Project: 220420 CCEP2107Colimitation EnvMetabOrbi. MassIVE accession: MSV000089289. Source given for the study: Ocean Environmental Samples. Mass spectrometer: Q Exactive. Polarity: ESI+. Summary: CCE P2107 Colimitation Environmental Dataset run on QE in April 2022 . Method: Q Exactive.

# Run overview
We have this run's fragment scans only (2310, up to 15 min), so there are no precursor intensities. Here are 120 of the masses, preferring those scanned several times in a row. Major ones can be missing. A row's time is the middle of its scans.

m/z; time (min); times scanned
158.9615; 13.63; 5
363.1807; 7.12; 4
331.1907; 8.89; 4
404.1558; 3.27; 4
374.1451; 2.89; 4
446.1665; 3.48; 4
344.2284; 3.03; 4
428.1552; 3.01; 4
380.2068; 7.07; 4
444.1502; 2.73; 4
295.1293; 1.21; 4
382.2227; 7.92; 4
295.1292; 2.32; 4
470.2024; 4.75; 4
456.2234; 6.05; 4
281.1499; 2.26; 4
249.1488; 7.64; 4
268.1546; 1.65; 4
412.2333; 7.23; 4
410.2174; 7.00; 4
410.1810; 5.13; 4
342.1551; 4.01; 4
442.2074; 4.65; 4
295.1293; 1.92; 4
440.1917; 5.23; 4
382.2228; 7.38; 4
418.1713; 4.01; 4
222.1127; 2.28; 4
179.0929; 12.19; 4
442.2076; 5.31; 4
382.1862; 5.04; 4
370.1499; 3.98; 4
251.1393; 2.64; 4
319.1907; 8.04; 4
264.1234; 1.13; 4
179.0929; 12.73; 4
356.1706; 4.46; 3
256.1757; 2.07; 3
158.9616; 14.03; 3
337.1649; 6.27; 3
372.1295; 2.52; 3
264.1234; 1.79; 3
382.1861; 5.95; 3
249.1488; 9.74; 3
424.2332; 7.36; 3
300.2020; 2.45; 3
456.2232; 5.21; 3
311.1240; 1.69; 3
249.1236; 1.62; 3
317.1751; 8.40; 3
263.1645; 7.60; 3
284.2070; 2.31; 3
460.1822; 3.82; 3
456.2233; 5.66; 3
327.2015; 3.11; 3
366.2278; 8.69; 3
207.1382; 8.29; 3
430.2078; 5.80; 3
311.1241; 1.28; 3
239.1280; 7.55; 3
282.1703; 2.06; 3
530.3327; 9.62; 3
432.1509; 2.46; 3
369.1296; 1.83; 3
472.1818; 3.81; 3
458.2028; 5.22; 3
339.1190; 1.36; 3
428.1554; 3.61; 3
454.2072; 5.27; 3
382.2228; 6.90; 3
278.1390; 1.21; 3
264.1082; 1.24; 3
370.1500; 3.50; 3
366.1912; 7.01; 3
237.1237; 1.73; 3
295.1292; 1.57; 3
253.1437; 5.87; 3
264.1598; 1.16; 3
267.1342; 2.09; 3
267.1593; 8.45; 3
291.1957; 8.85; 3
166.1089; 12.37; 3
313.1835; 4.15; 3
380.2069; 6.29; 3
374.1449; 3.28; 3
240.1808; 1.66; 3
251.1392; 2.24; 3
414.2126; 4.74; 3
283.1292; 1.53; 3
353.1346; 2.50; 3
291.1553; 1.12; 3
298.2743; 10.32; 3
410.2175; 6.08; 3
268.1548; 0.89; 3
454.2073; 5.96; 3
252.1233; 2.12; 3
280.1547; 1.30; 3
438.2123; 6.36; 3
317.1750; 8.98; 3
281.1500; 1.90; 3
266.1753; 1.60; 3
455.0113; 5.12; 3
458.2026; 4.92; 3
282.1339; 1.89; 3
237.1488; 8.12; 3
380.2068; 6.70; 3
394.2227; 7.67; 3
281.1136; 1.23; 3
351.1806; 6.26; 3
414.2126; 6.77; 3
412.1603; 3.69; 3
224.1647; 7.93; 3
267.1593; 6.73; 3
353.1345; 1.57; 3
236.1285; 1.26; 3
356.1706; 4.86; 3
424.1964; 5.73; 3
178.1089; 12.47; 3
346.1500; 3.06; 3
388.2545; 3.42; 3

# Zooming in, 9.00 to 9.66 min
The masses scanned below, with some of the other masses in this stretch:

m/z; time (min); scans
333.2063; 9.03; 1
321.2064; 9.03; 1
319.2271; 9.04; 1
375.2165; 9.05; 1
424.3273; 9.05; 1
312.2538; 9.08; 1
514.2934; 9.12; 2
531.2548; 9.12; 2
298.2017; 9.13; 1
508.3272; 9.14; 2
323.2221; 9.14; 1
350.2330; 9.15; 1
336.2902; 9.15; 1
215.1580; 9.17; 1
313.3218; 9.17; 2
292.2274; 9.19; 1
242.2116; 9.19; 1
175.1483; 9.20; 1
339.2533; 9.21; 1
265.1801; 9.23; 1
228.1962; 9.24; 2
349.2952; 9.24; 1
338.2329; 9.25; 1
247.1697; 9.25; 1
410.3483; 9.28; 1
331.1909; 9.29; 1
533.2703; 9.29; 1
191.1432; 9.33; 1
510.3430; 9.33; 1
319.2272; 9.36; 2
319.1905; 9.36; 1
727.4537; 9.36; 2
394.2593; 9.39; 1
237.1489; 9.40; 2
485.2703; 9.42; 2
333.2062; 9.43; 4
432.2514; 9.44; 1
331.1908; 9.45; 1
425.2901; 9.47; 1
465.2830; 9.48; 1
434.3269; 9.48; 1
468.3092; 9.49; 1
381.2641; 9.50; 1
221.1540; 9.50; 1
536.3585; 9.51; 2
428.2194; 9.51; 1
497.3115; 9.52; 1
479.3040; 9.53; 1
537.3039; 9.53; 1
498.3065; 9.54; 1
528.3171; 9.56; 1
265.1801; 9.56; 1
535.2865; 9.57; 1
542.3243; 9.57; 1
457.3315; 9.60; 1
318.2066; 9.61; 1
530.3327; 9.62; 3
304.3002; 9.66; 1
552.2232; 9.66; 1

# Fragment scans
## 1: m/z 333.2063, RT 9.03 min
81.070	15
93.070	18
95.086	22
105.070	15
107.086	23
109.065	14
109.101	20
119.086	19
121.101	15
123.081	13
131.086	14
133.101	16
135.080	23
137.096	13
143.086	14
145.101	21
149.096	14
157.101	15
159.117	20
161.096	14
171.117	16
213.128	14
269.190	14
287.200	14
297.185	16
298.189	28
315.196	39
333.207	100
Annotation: Composition C20H29O4+; not identified further. (p = 1.00).
Peaks: 333.207 C20H29O4+ precursor; 315.196 C20H27O3+ (H2O lost); 297.185 C20H25O2+ (2 H2O lost); 287.200 C19H27O2+ (CH2O2 lost); 269.190 C19H25O+ (CH2O2 + H2O lost); 213.128 C15H17O+ (C5H12O3 lost); 171.117 C13H15+ (C7H14O4 lost); 161.096 C11H13O+ (C9H16O3 lost); 159.117 C12H15+ (C8H14O4 lost); 157.101 C12H13+ (C8H16O4 lost); 149.096 C10H13O+ (C10H16O3 lost); 143.086 C11H11+ (C9H18O4 lost); 137.096 C9H13O+ (C11H16O3 lost); 131.086 C10H11+; 123.081 C8H11O+; 119.086 C9H11+; 109.101 C8H13+; 109.065 C7H9O+; 107.086 C8H11+; 105.070 C8H9+; 95.086 C7H11+; 93.070 C7H9+; 81.070 C6H9+

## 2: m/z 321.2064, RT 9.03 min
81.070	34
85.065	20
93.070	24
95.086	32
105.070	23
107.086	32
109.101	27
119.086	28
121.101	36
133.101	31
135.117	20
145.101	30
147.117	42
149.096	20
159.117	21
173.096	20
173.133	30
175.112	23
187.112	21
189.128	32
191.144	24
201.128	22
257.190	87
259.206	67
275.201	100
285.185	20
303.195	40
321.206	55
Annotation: Level 3: related to the [M+H-H2O]+ ion of Dihydroartemisinin, CC1CCC2C(C)C(O)OC3OC4(C)CCC1C32OO4, with +C4H6 (+54.0470 Da). Ion formula C19H29O4+. The formula is firmer than the structure.
Peaks: 321.206 C19H29O4+ precursor; 303.195 C19H27O3+ (H2O lost); 285.185 C19H25O2+ (2 H2O lost); 275.201 C18H27O2+ (CH2O2 lost); 257.190 C18H25O+ (CH2O2 + H2O lost); 201.128 C14H17O+ (C5H12O3 lost); 189.128 C13H17O+ (C6H12O3 lost); 187.112 C13H15O+ (C6H14O3 lost); 175.112 C12H15O+ (C7H14O3 lost); 173.133 C13H17+ (C6H12O4 lost); 173.096 C12H13O+ (C7H16O3 lost); 159.117 C12H15+ (C7H14O4 lost); 149.096 C10H13O+ (C9H16O3 lost); 147.117 C11H15+ (C8H14O4 lost); 135.117 C10H15+ (C9H14O4 lost); 119.086 C9H11+; 109.101 C8H13+; 107.086 C8H11+; 105.070 C8H9+; 95.086 C7H11+; 93.070 C7H9+; 85.065 C5H9O+; 81.070 C6H9+

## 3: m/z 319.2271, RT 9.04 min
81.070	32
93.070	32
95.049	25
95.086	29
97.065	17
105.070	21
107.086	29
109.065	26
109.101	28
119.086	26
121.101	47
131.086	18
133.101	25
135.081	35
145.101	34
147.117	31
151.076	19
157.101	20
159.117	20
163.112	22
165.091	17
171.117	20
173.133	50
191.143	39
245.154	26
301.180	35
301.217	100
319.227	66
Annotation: Composition C20H31O3+; not identified further. (p = 1.00).
Peaks: 319.227 C20H31O3+ precursor; 301.217 C20H29O2+ (H2O lost); 245.154 C16H21O2+ (C4H10O lost); 191.143 C13H19O+ (C7H12O2 lost); 173.133 C13H17+ (C7H14O3 lost); 171.117 C13H15+ (C7H16O3 lost); 165.091 C10H13O2+ (C10H18O lost); 163.112 C11H15O+ (C9H16O2 lost); 159.117 C12H15+ (C8H16O3 lost); 157.101 C12H13+ (C8H18O3 lost); 151.076 C9H11O2+ (C11H20O lost); 147.117 C11H15+ (C9H16O3 lost); 131.086 C10H11+ (C10H20O3 lost); 119.086 C9H11+; 109.101 C8H13+; 109.065 C7H9O+; 107.086 C8H11+; 105.070 C8H9+; 97.065 C6H9O+; 95.086 C7H11+; 95.049 C6H7O+; 93.070 C7H9+; 81.070 C6H9+

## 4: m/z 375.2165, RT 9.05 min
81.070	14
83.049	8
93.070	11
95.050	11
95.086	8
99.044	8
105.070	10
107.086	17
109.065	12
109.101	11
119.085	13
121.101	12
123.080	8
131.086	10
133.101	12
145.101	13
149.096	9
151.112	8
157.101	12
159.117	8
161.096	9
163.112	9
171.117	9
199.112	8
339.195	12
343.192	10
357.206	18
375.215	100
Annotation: Ion C22H31O5+, likely [M+H]+ of C22H30O5; structure open. (p = 0.71).
Peaks: 375.215 C22H31O5+ precursor; 357.206 C22H29O4+ (H2O lost); 343.192 C21H27O4+ (CH4O lost); 339.195 C22H27O3+ (2 H2O lost); 199.112 C14H15O+ (C8H16O4 lost); 171.117 C13H15+; 163.112 C11H15O+; 161.096 C11H13O+; 159.117 C12H15+; 157.101 C12H13+; 151.112 C10H15O+; 149.096 C10H13O+; 131.086 C10H11+; 123.080 C8H11O+; 119.085 C9H11+; 109.101 C8H13+; 109.065 C7H9O+; 107.086 C8H11+; 105.070 C8H9+; 99.044 C5H7O2+; 95.086 C7H11+; 95.050 C6H7O+; 93.070 C7H9+; 83.049 C5H7O+; 81.070 C6H9+

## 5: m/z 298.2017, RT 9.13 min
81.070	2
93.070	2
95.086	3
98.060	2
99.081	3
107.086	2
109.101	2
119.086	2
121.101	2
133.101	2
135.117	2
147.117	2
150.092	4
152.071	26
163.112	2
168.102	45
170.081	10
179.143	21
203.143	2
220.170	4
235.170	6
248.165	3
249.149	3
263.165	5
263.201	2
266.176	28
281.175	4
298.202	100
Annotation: Composition C16H28NO4+; not identified further. (p = 0.99).
Peaks: 298.202 C16H28NO4+ precursor; 281.175 C16H25O4+ (NH3 lost); 266.176 C15H24NO3+ (CH4O lost); 263.165 C16H23O3+ (H2O + NH3 lost); 249.149 C15H21O3+; 248.165 C15H22NO2+; 235.170 C15H23O2+ (CH5NO2 lost); 220.170 C14H22NO+ (C2H6O3 lost); 203.143 C14H19O+; 179.143 C12H19O+ (C4H9NO3 lost); 170.081 C8H12NO3+ (C8H16O lost); 168.102 C9H14NO2+ (C7H14O2 lost); 163.112 C11H15O+ (C5H13NO3 lost); 152.071 C8H10NO2+ (C8H18O2 lost); 150.092 C9H12NO+ (C7H16O3 lost); 147.117 C11H15+ (C5H13NO4 lost); 135.117 C10H15+ (C6H13NO4 lost); 119.086 C9H11+ (C7H17NO4 lost); 109.101 C8H13+ (C8H15NO4 lost); 107.086 C8H11+ (C8H17NO4 lost); 99.081 C6H11O+ (C10H17NO3 lost); 98.060 C5H8NO+; 95.086 C7H11+; 93.070 C7H9+; 81.070 C6H9+

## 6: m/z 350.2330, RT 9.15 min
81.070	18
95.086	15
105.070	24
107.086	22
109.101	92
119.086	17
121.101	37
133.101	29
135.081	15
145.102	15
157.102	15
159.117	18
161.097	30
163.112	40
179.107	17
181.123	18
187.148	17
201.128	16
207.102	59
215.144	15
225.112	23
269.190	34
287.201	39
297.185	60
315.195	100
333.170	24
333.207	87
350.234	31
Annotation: Ion C20H32NO4+, likely [M+NH4]+ of C20H28O4; structure open. (p = 0.99).
Peaks: 350.234 C20H32NO4+ precursor; 333.207 C20H29O4+ (NH3 lost); 315.195 C20H27O3+ (H2O + NH3 lost); 297.185 C20H25O2+ (2 H2O + NH3 lost); 287.201 C19H27O2+ (CH5NO2 lost); 269.190 C19H25O+; 225.112 C12H17O4+ (C8H15N lost); 215.144 C15H19O+ (C5H13NO3 lost); 207.102 C12H15O3+ (C8H17NO lost); 201.128 C14H17O+ (C6H15NO3 lost); 187.148 C14H19+ (C6H13NO4 lost); 181.123 C11H17O2+ (C9H15NO2 lost); 179.107 C11H15O2+ (C9H17NO2 lost); 163.112 C11H15O+ (C9H17NO3 lost); 161.097 C11H13O+ (C9H19NO3 lost); 159.117 C12H15+ (C8H17NO4 lost); 157.102 C12H13+ (C8H19NO4 lost); 119.086 C9H11+; 109.101 C8H13+; 107.086 C8H11+; 105.070 C8H9+; 95.086 C7H11+; 81.070 C6H9+

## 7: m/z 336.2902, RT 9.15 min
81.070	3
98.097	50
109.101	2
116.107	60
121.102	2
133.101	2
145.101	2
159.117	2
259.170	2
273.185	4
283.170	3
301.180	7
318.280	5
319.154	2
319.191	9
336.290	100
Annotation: Ion C21H38NO2+, likely [M+H]+ of C21H37NO2; structure open. (p = 0.95).
Peaks: 336.290 C21H38NO2+ precursor; 318.280 C21H36NO+ (H2O lost); 116.107 C6H14NO+; 98.097 C6H12N+; 81.070 C6H9+

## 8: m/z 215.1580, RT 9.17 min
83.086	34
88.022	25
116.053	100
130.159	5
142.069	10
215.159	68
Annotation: Ion C11H23N2S+, likely [M+H]+ of C11H22N2S; structure open. (p = 0.96).
Peaks: 215.159 C11H23N2S+ precursor; 142.069 C7H12NS+ (C4H11N lost); 130.159 C8H20N+ (C3H3NS lost); 116.053 C5H10NS+ (C6H13N lost); 88.022 C3H6NS+ (C8H17N lost); 83.086 C6H11+ (C5H12N2S lost)

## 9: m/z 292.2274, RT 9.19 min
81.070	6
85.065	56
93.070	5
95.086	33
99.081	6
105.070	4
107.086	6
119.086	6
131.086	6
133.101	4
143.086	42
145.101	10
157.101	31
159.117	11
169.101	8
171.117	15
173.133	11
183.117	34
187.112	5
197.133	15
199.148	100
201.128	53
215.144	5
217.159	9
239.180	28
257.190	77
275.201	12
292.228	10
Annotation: Ion C18H30NO2+, likely [M+NH4]+ of C18H26O2; structure open. (p = 0.98).
Peaks: 292.228 C18H30NO2+ precursor; 275.201 C18H27O2+ (NH3 lost); 257.190 C18H25O+ (H2O + NH3 lost); 239.180 C18H23+ (2 H2O + NH3 lost); 217.159 C15H21O+ (C3H9NO lost); 215.144 C15H19O+; 199.148 C15H19+; 197.133 C15H17+; 173.133 C13H17+ (C5H13NO2 lost); 159.117 C12H15+ (C6H15NO2 lost); 157.101 C12H13+; 143.086 C11H11+; 131.086 C10H11+ (C8H19NO2 lost); 119.086 C9H11+ (C9H19NO2 lost); 107.086 C8H11+ (C10H19NO2 lost); 105.070 C8H9+ (C10H21NO2 lost); 99.081 C6H11O+ (C12H19NO lost); 95.086 C7H11+ (C11H19NO2 lost); 93.070 C7H9+ (C11H21NO2 lost); 85.065 C5H9O+; 81.070 C6H9+

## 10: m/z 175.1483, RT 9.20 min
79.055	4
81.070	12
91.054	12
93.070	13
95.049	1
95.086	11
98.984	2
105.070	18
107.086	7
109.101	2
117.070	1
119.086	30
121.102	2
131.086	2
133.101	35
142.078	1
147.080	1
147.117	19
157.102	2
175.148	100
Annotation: Composition C13H19+; not identified further. May be an in-source fragment. (p = 1.00).
Peaks: 175.148 C13H19+ precursor; 147.117 C11H15+ (C2H4 lost); 131.086 C10H11+ (C3H8 lost); 119.086 C9H11+ (C4H8 lost); 109.101 C8H13+ (C5H6 lost); 107.086 C8H11+ (C5H8 lost); 105.070 C8H9+ (C5H10 lost); 95.086 C7H11+ (C6H8 lost); 93.070 C7H9+ (C6H10 lost); 91.054 C7H7+ (C6H12 lost); 81.070 C6H9+ (C7H10 lost); 79.055 C6H7+ (C7H12 lost)

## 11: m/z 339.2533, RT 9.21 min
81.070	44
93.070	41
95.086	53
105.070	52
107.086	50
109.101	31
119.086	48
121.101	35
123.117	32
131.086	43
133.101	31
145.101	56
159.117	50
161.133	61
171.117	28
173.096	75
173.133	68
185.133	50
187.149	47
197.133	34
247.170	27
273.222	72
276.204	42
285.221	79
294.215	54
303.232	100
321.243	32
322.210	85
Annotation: Composition C20H35O4+; not identified further. (p = 1.00).
Peaks: 321.243 C20H33O3+ (H2O lost); 303.232 C20H31O2+ (2 H2O lost); 285.221 C20H29O+ (3 H2O lost); 273.222 C19H29O+; 185.133 C14H17+; 173.133 C13H17+; 173.096 C12H13O+; 171.117 C13H15+; 161.133 C12H17+ (C8H18O4 lost); 159.117 C12H15+; 131.086 C10H11+; 123.117 C9H15+; 119.086 C9H11+; 109.101 C8H13+; 107.086 C8H11+; 105.070 C8H9+; 95.086 C7H11+; 93.070 C7H9+; 81.070 C6H9+

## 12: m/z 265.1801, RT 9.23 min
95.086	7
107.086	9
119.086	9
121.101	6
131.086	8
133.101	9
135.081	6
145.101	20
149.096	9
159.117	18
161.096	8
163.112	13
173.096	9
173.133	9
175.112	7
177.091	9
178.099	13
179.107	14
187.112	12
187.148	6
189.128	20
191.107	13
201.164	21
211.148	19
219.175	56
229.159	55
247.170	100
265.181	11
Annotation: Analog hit: Damsin | C=C1C(=O)OC2C1CCC(C)C1CCC(=O)C12C | [M+H]+ | delta +16.0313 | +CH4. That gives C16H24O3 ([M+H]+). The formula is firmer than the structure.
Peaks: 265.181 C16H25O3+ precursor; 247.170 C16H23O2+ (H2O lost); 229.159 C16H21O+ (2 H2O lost); 219.175 C15H23O+ (CH2O2 lost); 211.148 C16H19+ (3 H2O lost); 201.164 C15H21+ (CH2O2 + H2O lost); 191.107 C12H15O2+ (C4H10O lost); 189.128 C13H17O+ (C3H8O2 lost); 187.148 C14H19+ (C2H6O3 lost); 187.112 C13H15O+; 177.091 C11H13O2+ (C5H12O lost); 175.112 C12H15O+ (C4H10O2 lost); 173.133 C13H17+ (C3H8O3 lost); 163.112 C11H15O+ (C5H10O2 lost); 161.096 C11H13O+ (C5H12O2 lost); 159.117 C12H15+ (C4H10O3 lost); 149.096 C10H13O+ (C6H12O2 lost); 131.086 C10H11+ (C6H14O3 lost); 119.086 C9H11+ (C7H14O3 lost); 107.086 C8H11+ (C8H14O3 lost); 95.086 C7H11+ (C9H14O3 lost)

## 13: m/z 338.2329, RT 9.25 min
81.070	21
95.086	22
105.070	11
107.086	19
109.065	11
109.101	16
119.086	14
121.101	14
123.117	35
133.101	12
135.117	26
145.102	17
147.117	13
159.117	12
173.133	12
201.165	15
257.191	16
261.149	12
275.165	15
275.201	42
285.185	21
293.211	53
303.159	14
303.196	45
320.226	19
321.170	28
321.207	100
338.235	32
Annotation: Composition C19H32NO4+; not identified further. (p = 1.00).
Peaks: 338.235 C19H32NO4+ precursor; 321.207 C19H29O4+ (NH3 lost); 303.196 C19H27O3+ (H2O + NH3 lost); 293.211 C18H29O3+ (CH3NO lost); 285.185 C19H25O2+ (2 H2O + NH3 lost); 275.201 C18H27O2+ (CH5NO2 lost); 275.165 C17H23O3+; 261.149 C16H21O3+; 257.191 C18H25O+; 201.165 C15H21+ (C4H11NO4 lost); 173.133 C13H17+ (C6H15NO4 lost); 159.117 C12H15+ (C7H17NO4 lost); 147.117 C11H15+ (C8H17NO4 lost); 135.117 C10H15+; 123.117 C9H15+; 119.086 C9H11+; 109.101 C8H13+; 109.065 C7H9O+; 107.086 C8H11+; 105.070 C8H9+; 95.086 C7H11+; 81.070 C6H9+

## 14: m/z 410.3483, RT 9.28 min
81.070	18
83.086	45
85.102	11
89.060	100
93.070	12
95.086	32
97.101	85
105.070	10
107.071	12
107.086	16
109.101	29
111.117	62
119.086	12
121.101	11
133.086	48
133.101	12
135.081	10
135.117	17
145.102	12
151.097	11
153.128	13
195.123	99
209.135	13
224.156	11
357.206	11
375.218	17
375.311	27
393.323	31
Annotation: Ion C21H48NO6+, likely [M+NH4]+ of C21H44O6; structure open. (p = 0.95).
Peaks: 393.323 C21H45O6+ (NH3 lost); 375.311 C21H43O5+ (H2O + NH3 lost); 195.123 C8H19O5+; 153.128 C10H17O+; 151.097 C6H15O4+; 135.117 C10H15+; 119.086 C9H11+; 111.117 C8H15+; 109.101 C8H13+; 107.086 C8H11+; 107.071 C4H11O3+; 105.070 C8H9+; 97.101 C7H13+; 95.086 C7H11+; 93.070 C7H9+; 85.102 C6H13+; 83.086 C6H11+; 81.070 C6H9+

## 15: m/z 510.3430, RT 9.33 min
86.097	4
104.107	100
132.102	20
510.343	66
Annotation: Composition C28H48NO7+; not identified further. (p = 0.91). Likely class: Fatty Acyls.
Peaks: 510.343 C28H48NO7+ precursor; 132.102 C6H14NO2+; 104.107 C5H14NO+

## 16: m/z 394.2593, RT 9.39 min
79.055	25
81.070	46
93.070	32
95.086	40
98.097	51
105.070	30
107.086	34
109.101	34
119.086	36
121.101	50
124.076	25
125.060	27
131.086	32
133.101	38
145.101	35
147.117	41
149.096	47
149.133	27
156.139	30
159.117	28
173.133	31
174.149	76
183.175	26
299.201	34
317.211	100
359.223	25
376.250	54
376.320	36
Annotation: Composition C22H36NO5+; not identified further. (p = 1.00).
Peaks: 376.250 C22H34NO4+ (H2O lost); 359.223 C22H31O4+ (H2O + NH3 lost); 317.211 C20H29O3+ (C2H7NO2 lost); 299.201 C20H27O2+; 183.175 C12H23O+; 174.149 C9H20NO2+; 173.133 C13H17+; 159.117 C12H15+; 156.139 C9H18NO+; 149.133 C11H17+; 149.096 C10H13O+; 147.117 C11H15+; 131.086 C10H11+; 125.060 C7H9O2+; 124.076 C7H10NO+; 119.086 C9H11+; 109.101 C8H13+; 107.086 C8H11+; 105.070 C8H9+; 98.097 C6H12N+; 95.086 C7H11+; 93.070 C7H9+; 81.070 C6H9+; 79.055 C6H7+

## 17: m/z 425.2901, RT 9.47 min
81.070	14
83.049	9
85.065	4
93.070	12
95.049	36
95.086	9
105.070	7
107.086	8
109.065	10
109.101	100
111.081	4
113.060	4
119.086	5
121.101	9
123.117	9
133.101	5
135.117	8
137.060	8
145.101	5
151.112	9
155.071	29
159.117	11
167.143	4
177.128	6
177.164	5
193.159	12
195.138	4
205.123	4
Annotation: Composition C24H41O6+; not identified further. (p = 1.00).
Peaks: 205.123 C13H17O2+; 195.138 C12H19O2+; 193.159 C13H21O+; 177.164 C13H21+; 177.128 C12H17O+; 167.143 C11H19O+; 159.117 C12H15+; 155.071 C8H11O3+; 151.112 C10H15O+; 137.060 C8H9O2+; 135.117 C10H15+; 123.117 C9H15+; 119.086 C9H11+; 109.101 C8H13+; 109.065 C7H9O+; 107.086 C8H11+; 105.070 C8H9+; 95.086 C7H11+; 95.049 C6H7O+; 93.070 C7H9+; 85.065 C5H9O+; 83.049 C5H7O+; 81.070 C6H9+

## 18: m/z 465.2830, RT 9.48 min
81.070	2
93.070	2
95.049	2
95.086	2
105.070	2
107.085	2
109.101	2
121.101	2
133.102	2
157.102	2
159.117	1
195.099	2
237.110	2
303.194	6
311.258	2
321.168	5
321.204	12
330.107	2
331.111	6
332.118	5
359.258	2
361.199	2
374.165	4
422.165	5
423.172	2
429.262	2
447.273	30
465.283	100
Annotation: Ion C24H42NaO7+, likely [M+Na]+ of C24H42O7; structure open. (p = 0.96).
Peaks: 465.283 C24H42NaO7+ precursor; 447.273 C24H40NaO6+ (H2O lost); 361.199 C19H30NaO5+ (C5H12O2 lost); 359.258 C23H35O3+; 321.204 C17H30NaO4+ (C7H12O3 lost); 321.168 C16H26NaO5+ (C8H16O2 lost); 311.258 C19H35O3+ (C5H7NaO4 lost); 303.194 C17H28NaO3+ (C7H14O4 lost); 237.110 C11H18NaO4+; 195.099 C9H16NaO3+; 159.117 C12H15+; 157.102 C12H13+; 109.101 C8H13+; 107.085 C8H11+; 105.070 C8H9+; 95.086 C7H11+; 95.049 C6H7O+; 93.070 C7H9+; 81.070 C6H9+

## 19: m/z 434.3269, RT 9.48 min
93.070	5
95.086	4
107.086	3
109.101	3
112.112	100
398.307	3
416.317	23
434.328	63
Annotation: Composition C26H44NO4+; not identified further. (p = 1.00). Likely class: Steroids and steroid derivatives.
Peaks: 434.328 C26H44NO4+ precursor; 416.317 C26H42NO3+ (H2O lost); 112.112 C7H14N+; 93.070 C7H9+

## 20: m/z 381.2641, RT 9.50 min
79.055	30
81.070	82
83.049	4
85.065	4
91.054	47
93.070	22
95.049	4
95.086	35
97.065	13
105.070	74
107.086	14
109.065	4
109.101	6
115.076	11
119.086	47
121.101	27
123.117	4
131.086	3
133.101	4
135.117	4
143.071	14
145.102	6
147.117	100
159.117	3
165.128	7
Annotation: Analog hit: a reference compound | CC1C2=CC(=O)OC2(O)CC2C1C(O)CC1C(C)(CO)CCCC21C | [M+H]+ | delta +30.0470 | +C2H6. So [M+H]+ of C22H36O5. Treat the relationship as a lead only.
Peaks: 165.128 C11H17O+; 159.117 C12H15+; 147.117 C11H15+; 135.117 C10H15+; 131.086 C10H11+; 123.117 C9H15+; 119.086 C9H11+; 109.101 C8H13+; 109.065 C7H9O+; 107.086 C8H11+; 105.070 C8H9+; 97.065 C6H9O+; 95.086 C7H11+; 95.049 C6H7O+; 93.070 C7H9+; 91.054 C7H7+; 81.070 C6H9+; 79.055 C6H7+

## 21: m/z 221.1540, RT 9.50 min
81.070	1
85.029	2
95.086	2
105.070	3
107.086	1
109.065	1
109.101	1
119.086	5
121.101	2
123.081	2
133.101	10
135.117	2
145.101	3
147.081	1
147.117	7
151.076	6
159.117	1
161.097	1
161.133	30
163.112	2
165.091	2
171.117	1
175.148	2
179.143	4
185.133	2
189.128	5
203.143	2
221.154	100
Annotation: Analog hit: Canangalia H | COC(=O)C=C(C)CCC1C(C)(O)CCC(O)C1(C)C | [M+H-2H2O]+ | delta -28.0313 | -C2H4. That gives C14H21O2+. Treat the relationship as a lead only.
Peaks: 221.154 C14H21O2+ precursor; 189.128 C13H17O+ (CH4O lost); 175.148 C13H19+ (CH2O2 lost); 171.117 C13H15+; 165.091 C10H13O2+ (C4H8 lost); 161.133 C12H17+ (C2H4O2 lost); 161.097 C11H13O+ (C3H8O lost); 159.117 C12H15+ (C2H6O2 lost); 151.076 C9H11O2+ (C5H10 lost); 147.117 C11H15+ (C3H6O2 lost); 147.081 C10H11O+ (C4H10O lost); 135.117 C10H15+ (C4H6O2 lost); 123.081 C8H11O+ (C6H10O lost); 119.086 C9H11+ (C5H10O2 lost); 109.101 C8H13+ (C6H8O2 lost); 109.065 C7H9O+ (C7H12O lost); 107.086 C8H11+ (C6H10O2 lost); 105.070 C8H9+ (C6H12O2 lost); 95.086 C7H11+ (C7H10O2 lost); 81.070 C6H9+ (C8H12O2 lost)

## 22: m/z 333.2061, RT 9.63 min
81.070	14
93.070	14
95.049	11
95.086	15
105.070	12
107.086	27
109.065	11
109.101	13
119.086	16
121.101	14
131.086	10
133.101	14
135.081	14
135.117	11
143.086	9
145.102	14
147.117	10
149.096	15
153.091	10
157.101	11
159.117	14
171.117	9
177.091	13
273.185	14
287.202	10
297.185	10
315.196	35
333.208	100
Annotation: Level 3: related to the [M+H-H2O]+ ion of 12,15-dihydroxy-7-methyl-8-oxabicyclo[11.3.0]hexadeca-2,10-dien-9-one, CC1CCCC=CC2CC(O)CC2C(O)C=CC(=O)O1, with +C4H6O (+70.0419 Da). That gives C20H29O4+. The formula is firmer than the structure.
Peaks: 333.208 C20H29O4+ precursor; 315.196 C20H27O3+ (H2O lost); 297.185 C20H25O2+ (2 H2O lost); 287.202 C19H27O2+ (CH2O2 lost); 177.091 C11H13O2+ (C9H16O2 lost); 171.117 C13H15+ (C7H14O4 lost); 159.117 C12H15+ (C8H14O4 lost); 157.101 C12H13+ (C8H16O4 lost); 153.091 C9H13O2+ (C11H16O2 lost); 149.096 C10H13O+ (C10H16O3 lost); 147.117 C11H15+ (C9H14O4 lost); 143.086 C11H11+ (C9H18O4 lost); 131.086 C10H11+; 119.086 C9H11+; 109.101 C8H13+; 107.086 C8H11+; 105.070 C8H9+; 95.086 C7H11+; 95.049 C6H7O+; 93.070 C7H9+; 81.070 C6H9+

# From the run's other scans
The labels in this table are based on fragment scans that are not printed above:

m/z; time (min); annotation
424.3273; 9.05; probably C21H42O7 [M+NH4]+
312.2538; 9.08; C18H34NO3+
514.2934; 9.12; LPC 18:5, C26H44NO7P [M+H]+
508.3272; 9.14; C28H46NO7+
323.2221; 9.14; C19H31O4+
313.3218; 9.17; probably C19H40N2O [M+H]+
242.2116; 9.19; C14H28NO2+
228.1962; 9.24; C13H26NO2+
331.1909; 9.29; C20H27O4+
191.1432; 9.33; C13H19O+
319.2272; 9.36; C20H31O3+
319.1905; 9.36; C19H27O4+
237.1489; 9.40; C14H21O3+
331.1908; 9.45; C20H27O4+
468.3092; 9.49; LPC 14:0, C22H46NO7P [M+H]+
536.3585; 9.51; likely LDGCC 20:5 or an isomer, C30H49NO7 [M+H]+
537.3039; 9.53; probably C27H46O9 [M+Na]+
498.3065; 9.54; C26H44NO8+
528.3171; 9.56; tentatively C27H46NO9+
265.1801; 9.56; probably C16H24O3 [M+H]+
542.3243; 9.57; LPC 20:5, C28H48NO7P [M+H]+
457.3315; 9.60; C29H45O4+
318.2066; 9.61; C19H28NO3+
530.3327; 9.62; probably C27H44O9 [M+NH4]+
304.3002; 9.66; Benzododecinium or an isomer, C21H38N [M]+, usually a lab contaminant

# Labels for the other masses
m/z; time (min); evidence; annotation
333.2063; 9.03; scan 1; C20H29O4+
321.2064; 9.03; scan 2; C19H29O4+
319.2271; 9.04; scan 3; C20H31O3+
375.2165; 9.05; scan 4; probably C22H30O5 [M+H]+
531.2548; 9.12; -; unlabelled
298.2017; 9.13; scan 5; C16H28NO4+
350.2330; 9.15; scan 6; probably C20H28O4 [M+NH4]+
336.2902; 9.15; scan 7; probably C21H37NO2 [M+H]+
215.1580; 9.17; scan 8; probably C11H22N2S [M+H]+
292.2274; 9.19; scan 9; probably C18H26O2 [M+NH4]+
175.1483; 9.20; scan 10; C13H19+
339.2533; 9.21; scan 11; C20H35O4+
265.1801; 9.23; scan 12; probably C16H24O3 [M+H]+
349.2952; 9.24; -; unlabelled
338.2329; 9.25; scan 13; C19H32NO4+
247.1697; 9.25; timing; probably [M+H-H2O]+ of the molecule that gives 265.1801 (C16H24O3)
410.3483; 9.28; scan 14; probably C21H44O6 [M+NH4]+
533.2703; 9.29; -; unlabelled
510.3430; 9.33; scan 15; C28H48NO7+
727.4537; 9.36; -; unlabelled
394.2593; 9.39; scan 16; C22H36NO5+
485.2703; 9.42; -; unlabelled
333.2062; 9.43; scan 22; C20H29O4+
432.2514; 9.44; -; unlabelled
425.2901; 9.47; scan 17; C24H41O6+
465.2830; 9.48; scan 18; probably C24H42O7 [M+Na]+
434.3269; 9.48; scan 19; C26H44NO4+
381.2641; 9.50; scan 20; probably C22H36O5 [M+H]+
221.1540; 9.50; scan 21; C14H21O2+
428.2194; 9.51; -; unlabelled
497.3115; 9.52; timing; probably [M+H-H2O]+ of the molecule that gives 537.3039 (C27H46O9)
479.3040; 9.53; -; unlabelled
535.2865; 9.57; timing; probably [M+Na]+ of the molecule that gives 530.3327 (C27H44O9)
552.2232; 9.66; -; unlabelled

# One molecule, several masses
- At 9.23 min, 2 masses probably come from one molecule, C16H24O3: 265.1801 [M+H]+ and 247.1697 [M+H-H2O]+.
- At 9.53 min, 2 masses probably come from one molecule, C27H46O9: 537.3039 [M+Na]+ and 497.3115 [M+H-H2O]+.
- At 9.62 min, 2 masses probably come from one molecule, C27H44O9: 530.3327 [M+NH4]+ and 535.2865 [M+Na]+.